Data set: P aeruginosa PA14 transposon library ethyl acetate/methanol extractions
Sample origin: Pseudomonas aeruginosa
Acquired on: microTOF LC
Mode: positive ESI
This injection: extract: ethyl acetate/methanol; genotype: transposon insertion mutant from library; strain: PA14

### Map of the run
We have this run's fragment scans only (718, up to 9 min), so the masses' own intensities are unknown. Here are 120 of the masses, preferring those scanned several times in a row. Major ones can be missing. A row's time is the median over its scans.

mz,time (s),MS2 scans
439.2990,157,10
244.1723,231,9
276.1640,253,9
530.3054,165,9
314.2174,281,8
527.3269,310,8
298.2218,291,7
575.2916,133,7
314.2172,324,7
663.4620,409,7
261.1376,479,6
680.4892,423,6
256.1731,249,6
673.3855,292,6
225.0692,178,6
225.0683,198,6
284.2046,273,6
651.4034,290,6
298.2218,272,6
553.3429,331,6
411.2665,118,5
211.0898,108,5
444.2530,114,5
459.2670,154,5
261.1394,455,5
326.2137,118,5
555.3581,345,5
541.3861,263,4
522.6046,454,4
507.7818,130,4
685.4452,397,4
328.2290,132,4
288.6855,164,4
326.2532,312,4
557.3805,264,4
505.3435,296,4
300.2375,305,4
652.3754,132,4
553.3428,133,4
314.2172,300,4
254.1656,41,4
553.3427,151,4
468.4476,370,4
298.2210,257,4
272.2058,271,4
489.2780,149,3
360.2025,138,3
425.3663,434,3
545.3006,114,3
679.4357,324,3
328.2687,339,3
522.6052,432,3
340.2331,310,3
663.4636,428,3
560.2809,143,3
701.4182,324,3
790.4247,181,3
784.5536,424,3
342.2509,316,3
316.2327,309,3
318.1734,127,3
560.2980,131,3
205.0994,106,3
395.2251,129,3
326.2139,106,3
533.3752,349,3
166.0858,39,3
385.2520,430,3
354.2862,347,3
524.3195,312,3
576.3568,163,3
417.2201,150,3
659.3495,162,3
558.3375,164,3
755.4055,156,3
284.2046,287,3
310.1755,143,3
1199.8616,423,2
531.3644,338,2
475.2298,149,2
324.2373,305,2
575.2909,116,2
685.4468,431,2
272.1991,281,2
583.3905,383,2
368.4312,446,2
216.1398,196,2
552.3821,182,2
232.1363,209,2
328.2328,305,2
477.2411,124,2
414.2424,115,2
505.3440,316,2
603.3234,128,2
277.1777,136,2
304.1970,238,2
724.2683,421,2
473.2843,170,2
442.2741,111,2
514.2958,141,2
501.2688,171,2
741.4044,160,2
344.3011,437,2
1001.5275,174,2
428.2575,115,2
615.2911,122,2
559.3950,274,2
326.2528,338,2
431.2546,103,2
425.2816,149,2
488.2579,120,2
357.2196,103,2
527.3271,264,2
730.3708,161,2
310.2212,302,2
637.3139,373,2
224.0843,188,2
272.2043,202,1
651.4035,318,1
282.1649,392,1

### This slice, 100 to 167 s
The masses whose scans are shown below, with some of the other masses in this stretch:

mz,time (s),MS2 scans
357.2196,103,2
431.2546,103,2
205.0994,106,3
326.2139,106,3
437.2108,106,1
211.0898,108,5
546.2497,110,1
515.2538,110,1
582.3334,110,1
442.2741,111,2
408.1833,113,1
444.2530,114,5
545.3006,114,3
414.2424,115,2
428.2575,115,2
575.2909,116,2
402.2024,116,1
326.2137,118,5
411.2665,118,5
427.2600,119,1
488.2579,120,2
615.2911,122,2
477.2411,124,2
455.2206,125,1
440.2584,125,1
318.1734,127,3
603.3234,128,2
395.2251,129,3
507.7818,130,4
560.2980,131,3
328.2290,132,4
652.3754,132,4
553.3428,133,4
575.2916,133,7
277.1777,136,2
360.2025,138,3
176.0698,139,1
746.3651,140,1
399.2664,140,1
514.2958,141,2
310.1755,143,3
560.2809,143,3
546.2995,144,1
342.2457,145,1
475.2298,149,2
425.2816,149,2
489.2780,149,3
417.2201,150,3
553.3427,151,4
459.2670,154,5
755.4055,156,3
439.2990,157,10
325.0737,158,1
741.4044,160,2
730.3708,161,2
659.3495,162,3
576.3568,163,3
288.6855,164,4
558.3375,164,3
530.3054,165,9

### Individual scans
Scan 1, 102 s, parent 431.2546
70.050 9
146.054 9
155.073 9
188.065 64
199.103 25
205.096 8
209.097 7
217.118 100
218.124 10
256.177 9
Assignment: Tentative composition C24H35N2O5+. This scan alone may not settle the call. Estimated probability 0.72.
Fragment ions: 205.096 C11H13N2O2+ | 209.097 C15H13O+ | 217.118 C9H17N2O4+

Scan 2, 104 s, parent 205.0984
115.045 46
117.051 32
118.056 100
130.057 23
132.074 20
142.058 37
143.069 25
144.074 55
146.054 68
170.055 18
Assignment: Tentative composition C11H13N2O2+. This scan alone may not settle the call. Some main peaks are unassigned, so the spectrum may be mixed.

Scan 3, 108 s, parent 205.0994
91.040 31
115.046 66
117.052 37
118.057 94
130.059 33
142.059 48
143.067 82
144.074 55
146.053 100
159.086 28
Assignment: Tentative composition C11H13N2O2+. This scan alone may not settle the call. Some main peaks are unassigned, so the spectrum may be mixed.

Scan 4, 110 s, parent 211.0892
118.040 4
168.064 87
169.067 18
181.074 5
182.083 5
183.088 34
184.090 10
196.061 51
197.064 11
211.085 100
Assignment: Tentative composition C13H11N2O+. This scan alone may not settle the call. Some main peaks are unassigned, so the spectrum may be mixed.

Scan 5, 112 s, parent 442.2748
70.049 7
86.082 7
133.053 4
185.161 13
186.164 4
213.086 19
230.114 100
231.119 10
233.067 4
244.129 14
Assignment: Tentative composition C25H36N3O4+. The call may need more than this one scan. Estimated probability 0.77.
Possible structures for C25H35N3O4 [M+H]+ (probability): 0.10 O=C(CCc1ccccc1O)NCCCCNCCCNC(=O)CCc1ccccc1O (in silico) | 0.90 none of these
Fragment ions: 213.086 C9H13N2O4+ | 230.114 C9H16N3O4+ | 244.129 C10H18N3O4+

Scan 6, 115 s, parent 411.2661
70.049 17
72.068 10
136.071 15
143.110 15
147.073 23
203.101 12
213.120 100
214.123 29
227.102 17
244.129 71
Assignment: Tentatively CC(C)C(N)C(=O)NC(C(=O)N1CCCC1C(=O)N1CCCC1C(=O)O)C(C)C or a related isomer (C20H34N4O5, [M+H]+). This scan alone may not settle the call. Estimated probability 0.59.
Fragment ions: 136.071 C3H10N3O3+ | 203.101 C8H15N2O4+ | 213.120 C5H17N4O5+ | 227.102 C10H15N2O4+ | 244.129 C10H18N3O4+

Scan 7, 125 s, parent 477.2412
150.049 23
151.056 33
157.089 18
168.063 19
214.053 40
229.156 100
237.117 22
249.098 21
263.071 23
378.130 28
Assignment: C20H37N4O7S+; most likely C20H36N4O7S as [M+H]+. No structure assigned. This scan alone may not settle the call. Estimated probability 0.79.
Possible structures for C20H36N4O7S [M+H]+ (probability): 0.07 CCC(C)C(NC(=O)C1CCCN1C(=O)C(CCS(C)=O)NC(=O)C(N)C(C)O)C(=O)O (in silico) | 0.03 CC(C)CC(NC(=O)C1CCCN1C(=O)C(CCS(C)=O)NC(=O)C(N)C(C)O)C(=O)O (in silico) | 0.90 none of these
Fragment ions: 151.056 C9H11S+ | 214.053 C9H12NO3S+ | 263.071 C9H15N2O5S+ | 378.130 C14H24N3O7S+ (loss of C6H13N)

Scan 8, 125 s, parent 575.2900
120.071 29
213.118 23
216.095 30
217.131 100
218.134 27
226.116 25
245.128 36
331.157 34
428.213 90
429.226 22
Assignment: Tentatively NC(=O)CCC(NC(=O)C1CCCN1C(=O)C1CCCN1C(=O)C(N)Cc1ccccc1)C(=O)NC(CO)C(=O)O or a related isomer (C27H38N6O8, [M+H]+). Estimated probability 0.63. Class: Polypeptides. This scan alone may not settle the call.
Fragment ions: 213.118 C5H17N4O5+ | 217.131 C8H17N4O3+ | 245.128 C14H17N2O2+

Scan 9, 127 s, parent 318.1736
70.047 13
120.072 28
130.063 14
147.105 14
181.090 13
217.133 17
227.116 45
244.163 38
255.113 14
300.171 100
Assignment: Tentative composition C18H24NO4+. This scan alone may not settle the call. Some main peaks are unassigned, so the spectrum may be mixed.

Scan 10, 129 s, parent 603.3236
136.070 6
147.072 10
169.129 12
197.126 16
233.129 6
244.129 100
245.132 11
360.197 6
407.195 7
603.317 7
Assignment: Likely CC(C)C(N)C(=O)N1CCCC1C(=O)NC(Cc1ccc(O)cc1)C(=O)N1CCCC1C(=O)NC(CCC(N)=O)C(=O)O or a close isomer (C29H42N6O8, [M+H]+). Estimated probability 0.78. Class: Polypeptides.
Fragment ions: 197.126 C5H17N4O4+ | 233.129 C13H17N2O2+ | 244.129 C10H18N3O4+ | 603.317 C29H43N6O8+ (precursor)

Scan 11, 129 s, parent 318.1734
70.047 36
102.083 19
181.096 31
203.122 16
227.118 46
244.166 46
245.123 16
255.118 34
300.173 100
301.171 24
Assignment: Tentative composition C18H24NO4+. This scan alone may not settle the call. Some main peaks are unassigned, so the spectrum may be mixed.

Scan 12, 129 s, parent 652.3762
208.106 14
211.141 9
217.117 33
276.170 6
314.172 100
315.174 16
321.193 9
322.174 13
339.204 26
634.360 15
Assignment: C30H50N7O9+; most likely C30H49N7O9 as [M+H]+. No structure assigned. Estimated probability 0.89. Class: Polypeptides.
Possible structures for C30H49N7O9 [M+H]+ (probability): 0.13 CC(C)CC(NC(=O)C1CCCN1C(=O)C(N)CCC(N)=O)C(=O)N1CCCC1C(=O)N1CCCC1C(=O)NC(C(=O)O)C(C)O (in silico) | 0.87 none of these
Fragment ions: 211.141 C6H19N4O4+ | 634.360 C30H48N7O8+ (loss of H2O)

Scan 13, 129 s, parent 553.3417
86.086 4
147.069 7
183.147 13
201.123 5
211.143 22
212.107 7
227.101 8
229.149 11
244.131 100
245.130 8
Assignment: C26H45N6O7+; most likely C26H44N6O7 as [M+H]+. No structure assigned. Estimated probability 0.89.
Possible structures for C26H44N6O7 [M+H]+ (probability): 0.51 CC(C)CC(N)C(=O)N1CCCC1C(=O)NC(C(=O)N1CCCC1C(=O)NC(CCC(N)=O)C(=O)O)C(C)C | 0.04 CCC(C)C(N)C(=O)N1CCCC1C(=O)NC(C(=O)N1CCCC1C(=O)NC(CCC(N)=O)C(=O)O)C(C)C (in silico) | 0.45 none of these
Fragment ions: 201.123 C9H17N2O3+ | 211.143 C11H19N2O2+ | 212.107 C14H14NO+

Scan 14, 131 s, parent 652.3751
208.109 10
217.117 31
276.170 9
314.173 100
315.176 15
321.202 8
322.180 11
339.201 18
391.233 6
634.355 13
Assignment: C30H50N7O9+; most likely C30H49N7O9 as [M+H]+. No structure assigned. Estimated probability 0.87. Class: Polypeptides.
Possible structures for C30H49N7O9 [M+H]+ (probability): 0.13 CC(C)CC(NC(=O)C1CCCN1C(=O)C(N)CCC(N)=O)C(=O)N1CCCC1C(=O)N1CCCC1C(=O)NC(C(=O)O)C(C)O (in silico) | 0.87 none of these
Fragment ions: 208.109 C10H14N3O2+ | 276.170 C15H22N3O2+ | 634.355 C30H48N7O8+ (loss of H2O)

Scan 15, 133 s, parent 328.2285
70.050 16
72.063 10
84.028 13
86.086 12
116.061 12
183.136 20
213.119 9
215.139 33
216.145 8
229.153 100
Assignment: Tentative composition C21H30NO2+. The call may need more than this one scan. Some main peaks are unassigned, so the spectrum may be mixed.

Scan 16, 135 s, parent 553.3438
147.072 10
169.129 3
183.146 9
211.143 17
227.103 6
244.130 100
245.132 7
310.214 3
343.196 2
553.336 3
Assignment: Tentatively CC(C)CC(N)C(=O)N1CCCC1C(=O)NC(C(=O)N1CCCC1C(=O)NC(CCC(N)=O)C(=O)O)C(C)C or a related isomer (C26H44N6O7, [M+H]+). Estimated probability 0.54.
Fragment ions: 211.143 C11H19N2O2+ | 553.336 C26H45N6O7+ (precursor)

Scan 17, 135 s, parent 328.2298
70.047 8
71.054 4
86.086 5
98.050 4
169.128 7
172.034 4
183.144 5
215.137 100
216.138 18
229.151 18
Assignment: Tentative composition C21H30NO2+. The call may need more than this one scan. Some main peaks are unassigned, so the spectrum may be mixed.

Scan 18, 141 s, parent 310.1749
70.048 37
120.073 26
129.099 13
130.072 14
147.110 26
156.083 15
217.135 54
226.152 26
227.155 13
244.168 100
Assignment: Tentative composition C19H21FN3+. This scan alone may not settle the call. Some main peaks are unassigned, so the spectrum may be mixed.

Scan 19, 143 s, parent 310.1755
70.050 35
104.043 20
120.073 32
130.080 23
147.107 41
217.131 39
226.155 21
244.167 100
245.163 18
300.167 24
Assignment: Tentative composition C19H21FN3+. This scan alone may not settle the call. Some main peaks are unassigned, so the spectrum may be mixed.

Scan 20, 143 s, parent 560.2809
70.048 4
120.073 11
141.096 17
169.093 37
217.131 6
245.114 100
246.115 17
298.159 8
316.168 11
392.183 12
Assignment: Likely CC(N)C(=O)N1CCCC1C(=O)NC(Cc1ccccc1)C(=O)N1CCCC1C(=O)NC(CCC(=O)O)C(=O)O or a close isomer (C27H37N5O8, [M+H]+). Estimated probability 0.74.
Fragment ions: 245.114 C10H17N2O5+

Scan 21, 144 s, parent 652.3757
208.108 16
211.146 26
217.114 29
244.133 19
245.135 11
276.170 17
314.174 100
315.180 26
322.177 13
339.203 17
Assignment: Tentative composition C30H50N7O9+. This scan alone may not settle the call. Estimated probability 0.70.
Fragment ions: 208.108 C10H14N3O2+

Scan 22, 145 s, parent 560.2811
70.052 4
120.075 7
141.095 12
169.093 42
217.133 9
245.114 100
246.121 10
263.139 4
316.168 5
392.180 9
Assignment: Likely CC(N)C(=O)N1CCCC1C(=O)NC(Cc1ccccc1)C(=O)N1CCCC1C(=O)NC(CCC(=O)O)C(=O)O or a close isomer (C27H37N5O8, [M+H]+). Estimated probability 0.74.
Fragment ions: 120.075 C3H10N3O2+ | 217.133 C13H17N2O+ | 245.114 C10H17N2O5+ | 263.139 C14H19N2O3+

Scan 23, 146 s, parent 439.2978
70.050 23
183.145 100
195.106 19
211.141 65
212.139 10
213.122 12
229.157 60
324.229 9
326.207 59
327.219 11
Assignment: C22H39N4O5+; most likely C22H38N4O5 as [M+H]+. No structure assigned. This scan alone may not settle the call. Estimated probability 0.72.
Possible structures for C22H38N4O5 [M+H]+ (probability): 0.05 CCC(C)C(N)C(=O)N1CCCC1C(=O)NC(CC(C)C)C(=O)N1CCCC1C(=O)O (in silico) | 0.04 CC(C)CC(N)C(=O)N1CCCC1C(=O)NC(CC(C)C)C(=O)N1CCCC1C(=O)O (in silico) | 0.03 CCC(C)C(NC(=O)C1CCCN1C(=O)C(N)CC(C)C)C(=O)N1CCCC1C(=O)O (in silico) | 0.88 none of these
Fragment ions: 211.141 C6H19N4O4+ | 212.139 C10H18N3O2+ | 324.229 C17H30N3O3+ | 326.207 C16H28N3O4+

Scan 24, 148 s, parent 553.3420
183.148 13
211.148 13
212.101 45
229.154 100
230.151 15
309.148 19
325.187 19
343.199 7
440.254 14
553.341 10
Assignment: Tentative composition C26H45N6O7+. This scan alone may not settle the call. Estimated probability 0.59.
Possible structures for C26H44N6O7 [M+H]+ (probability): 0.26 CC(C)CC(N)C(=O)N1CCCC1C(=O)NC(C(=O)N1CCCC1C(=O)NC(CCC(N)=O)C(=O)O)C(C)C | 0.03 CCC(C)C(N)C(=O)N1CCCC1C(=O)NC(C(=O)N1CCCC1C(=O)NC(CCC(N)=O)C(=O)O)C(C)C (in silico) | 0.71 none of these
Fragment ions: 211.148 C16H19+ | 229.154 C11H21N2O3+ | 230.151 C10H20N3O3+ | 309.148 C15H21N2O5+ | 325.187 C15H25N4O4+

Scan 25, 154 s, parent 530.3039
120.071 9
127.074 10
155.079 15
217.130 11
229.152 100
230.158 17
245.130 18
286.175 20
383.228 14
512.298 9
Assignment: Tentatively CCC(C)C(NC(=O)C1CCCN1C(=O)CNC(=O)C1CCCN1C(=O)C(N)Cc1ccccc1)C(=O)O or a related isomer (C27H39N5O6, [M+H]+). This scan alone may not settle the call. Estimated probability 0.50.
Possible structures for C27H39N5O6 [M+H]+ (probability): 0.26 CCC(C)C(NC(=O)C1CCCN1C(=O)CNC(=O)C1CCCN1C(=O)C(N)Cc1ccccc1)C(=O)O | 0.06 CC(C)CC(NC(=O)C1CCCN1C(=O)CNC(=O)C1CCCN1C(=O)C(N)Cc1ccccc1)C(=O)O (in silico) | 0.03 CCC(C)C(NC(=O)C1CCCN1C(=O)C(Cc1ccccc1)NC(=O)C1CCCN1C(=O)CN)C(=O)O | 0.65 none of these
Fragment ions: 217.130 C8H17N4O3+ | 229.152 C11H21N2O3+ | 383.228 C18H31N4O5+

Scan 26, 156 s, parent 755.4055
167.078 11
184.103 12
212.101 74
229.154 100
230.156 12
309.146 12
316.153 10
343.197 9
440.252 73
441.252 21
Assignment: C33H55N8O12+; most likely C33H54N8O12 as [M+H]+. No structure assigned. Estimated probability 0.90.

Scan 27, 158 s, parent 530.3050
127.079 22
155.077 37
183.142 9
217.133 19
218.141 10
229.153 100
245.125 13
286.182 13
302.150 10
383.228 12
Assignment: Tentatively CCC(C)C(NC(=O)C1CCCN1C(=O)C(Cc1ccccc1)NC(=O)C1CCCN1C(=O)CN)C(=O)O or a related isomer (C27H39N5O6, [M+H]+). Estimated probability 0.51.
Possible structures for C27H39N5O6 [M+H]+ (probability): 0.22 CCC(C)C(NC(=O)C1CCCN1C(=O)C(Cc1ccccc1)NC(=O)C1CCCN1C(=O)CN)C(=O)O | 0.17 CC(C)CC(NC(=O)C1CCCN1C(=O)C(Cc1ccccc1)NC(=O)C1CCCN1C(=O)CN)C(=O)O | 0.03 CCC(C)C(NC(=O)C1CCCN1C(=O)C(Cc1ccccc1)NC(=O)CNC(=O)C1CCCN1)C(=O)O (in silico) | 0.58 none of these
Fragment ions: 217.133 C13H17N2O+ | 229.153 C11H21N2O3+ | 245.125 C9H17N4O4+ | 286.182 C18H24NO2+ | 302.150 C16H20N3O3+ | 383.228 C18H31N4O5+

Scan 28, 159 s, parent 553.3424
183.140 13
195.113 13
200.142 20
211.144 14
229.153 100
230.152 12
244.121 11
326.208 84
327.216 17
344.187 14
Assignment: Tentatively CCC(C)C(NC(=O)C(N)CC(N)=O)C(=O)N1CCCC1C(=O)N1CCCC1C(=O)NC(CC(C)C)C(=O)O or a related isomer (C26H44N6O7, [M+H]+). Estimated probability 0.52. Class: Polypeptides. This scan alone may not settle the call.
Possible structures for C26H44N6O7 [M+H]+ (probability): 0.28 CCC(C)C(NC(=O)C(N)CC(N)=O)C(=O)N1CCCC1C(=O)N1CCCC1C(=O)NC(CC(C)C)C(=O)O | 0.08 CCC(C)C(NC(=O)C1CCCN1C(=O)C1CCCN1C(=O)C(NC(=O)C(N)CC(N)=O)C(C)CC)C(=O)O (in silico) | 0.64 none of these
Fragment ions: 195.113 C10H15N2O2+ | 200.142 C14H18N+ | 211.144 C11H19N2O2+ | 229.153 C11H21N2O3+ | 344.187 C20H26NO4+

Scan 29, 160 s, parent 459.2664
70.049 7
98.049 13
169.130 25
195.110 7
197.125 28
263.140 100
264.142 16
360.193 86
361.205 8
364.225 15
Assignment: Tentative composition C24H35N4O5+. This scan alone may not settle the call. Estimated probability 0.76.
Fragment ions: 197.125 C5H17N4O4+ | 360.193 C19H26N3O4+ (loss of C5H9NO) | 364.225 C19H30N3O4+ (loss of C5H5NO)

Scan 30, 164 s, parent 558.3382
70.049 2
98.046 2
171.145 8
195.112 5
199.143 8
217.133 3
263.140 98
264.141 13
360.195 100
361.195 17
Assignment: Tentative composition C28H44N7O5+. Another ion of the same compound would help confirm this. Estimated probability 0.70.
Fragment ions: 195.112 C10H15N2O2+ | 199.143 C10H19N2O2+ | 361.195 C17H25N6O3+

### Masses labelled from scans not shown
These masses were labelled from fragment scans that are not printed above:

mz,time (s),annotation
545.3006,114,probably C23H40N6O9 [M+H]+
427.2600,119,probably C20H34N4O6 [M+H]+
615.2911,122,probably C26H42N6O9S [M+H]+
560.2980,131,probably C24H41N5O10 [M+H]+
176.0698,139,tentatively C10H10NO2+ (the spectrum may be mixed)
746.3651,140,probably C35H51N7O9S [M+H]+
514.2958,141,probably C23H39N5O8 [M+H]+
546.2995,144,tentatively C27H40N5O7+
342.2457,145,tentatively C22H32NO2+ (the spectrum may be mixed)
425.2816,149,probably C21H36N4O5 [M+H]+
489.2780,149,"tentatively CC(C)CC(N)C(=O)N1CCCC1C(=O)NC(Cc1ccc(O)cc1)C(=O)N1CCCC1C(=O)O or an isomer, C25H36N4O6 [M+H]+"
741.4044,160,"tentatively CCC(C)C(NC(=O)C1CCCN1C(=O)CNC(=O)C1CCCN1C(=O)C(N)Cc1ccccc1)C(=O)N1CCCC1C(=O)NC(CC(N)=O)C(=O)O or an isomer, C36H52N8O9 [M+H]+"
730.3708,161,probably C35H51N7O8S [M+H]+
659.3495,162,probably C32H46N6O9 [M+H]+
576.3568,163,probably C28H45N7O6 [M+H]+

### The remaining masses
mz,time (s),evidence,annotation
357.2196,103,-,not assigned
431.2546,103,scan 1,tentatively C24H35N2O5+
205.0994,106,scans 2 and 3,tentatively C11H13N2O2+ (the spectrum may be mixed)
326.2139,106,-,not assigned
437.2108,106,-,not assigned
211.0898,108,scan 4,tentatively C13H11N2O+ (the spectrum may be mixed)
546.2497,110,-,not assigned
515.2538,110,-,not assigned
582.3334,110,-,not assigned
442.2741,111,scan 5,tentatively C25H36N3O4+
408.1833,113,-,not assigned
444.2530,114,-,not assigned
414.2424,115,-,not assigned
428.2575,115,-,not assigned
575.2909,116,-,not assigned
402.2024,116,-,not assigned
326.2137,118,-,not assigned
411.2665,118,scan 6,"tentatively CC(C)C(N)C(=O)NC(C(=O)N1CCCC1C(=O)N1CCCC1C(=O)O)C(C)C or an isomer, C20H34N4O5 [M+H]+"
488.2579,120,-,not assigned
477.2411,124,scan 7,probably C20H36N4O7S [M+H]+
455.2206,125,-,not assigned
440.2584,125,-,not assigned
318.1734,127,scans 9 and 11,tentatively C18H24NO4+ (the spectrum may be mixed)
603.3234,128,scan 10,"likely CC(C)C(N)C(=O)N1CCCC1C(=O)NC(Cc1ccc(O)cc1)C(=O)N1CCCC1C(=O)NC(CCC(N)=O)C(=O)O or an isomer, C29H42N6O8 [M+H]+"
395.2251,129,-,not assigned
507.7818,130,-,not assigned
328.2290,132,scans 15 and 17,tentatively C21H30NO2+ (the spectrum may be mixed)
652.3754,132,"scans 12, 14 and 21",probably C30H49N7O9 [M+H]+
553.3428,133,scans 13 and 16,"tentatively CC(C)CC(N)C(=O)N1CCCC1C(=O)NC(C(=O)N1CCCC1C(=O)NC(CCC(N)=O)C(=O)O)C(C)C or an isomer, C26H44N6O7 [M+H]+"
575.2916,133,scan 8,"tentatively NC(=O)CCC(NC(=O)C1CCCN1C(=O)C1CCCN1C(=O)C(N)Cc1ccccc1)C(=O)NC(CO)C(=O)O or an isomer, C27H38N6O8 [M+H]+"
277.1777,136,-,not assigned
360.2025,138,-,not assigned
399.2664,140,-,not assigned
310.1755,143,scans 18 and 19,tentatively C19H21FN3+ (the spectrum may be mixed)
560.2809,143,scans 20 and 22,"likely CC(N)C(=O)N1CCCC1C(=O)NC(Cc1ccccc1)C(=O)N1CCCC1C(=O)NC(CCC(=O)O)C(=O)O or an isomer, C27H37N5O8 [M+H]+"
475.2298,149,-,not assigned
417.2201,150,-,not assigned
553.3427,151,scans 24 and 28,"tentatively CCC(C)C(NC(=O)C(N)CC(N)=O)C(=O)N1CCCC1C(=O)N1CCCC1C(=O)NC(CC(C)C)C(=O)O or an isomer, C26H44N6O7 [M+H]+"
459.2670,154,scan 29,tentatively C24H35N4O5+
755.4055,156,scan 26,probably C33H54N8O12 [M+H]+
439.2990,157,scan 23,probably C22H38N4O5 [M+H]+
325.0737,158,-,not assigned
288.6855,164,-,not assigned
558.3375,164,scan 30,tentatively C28H44N7O5+
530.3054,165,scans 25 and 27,"tentatively CCC(C)C(NC(=O)C1CCCN1C(=O)CNC(=O)C1CCCN1C(=O)C(N)Cc1ccccc1)C(=O)O or an isomer, C27H39N5O6 [M+H]+"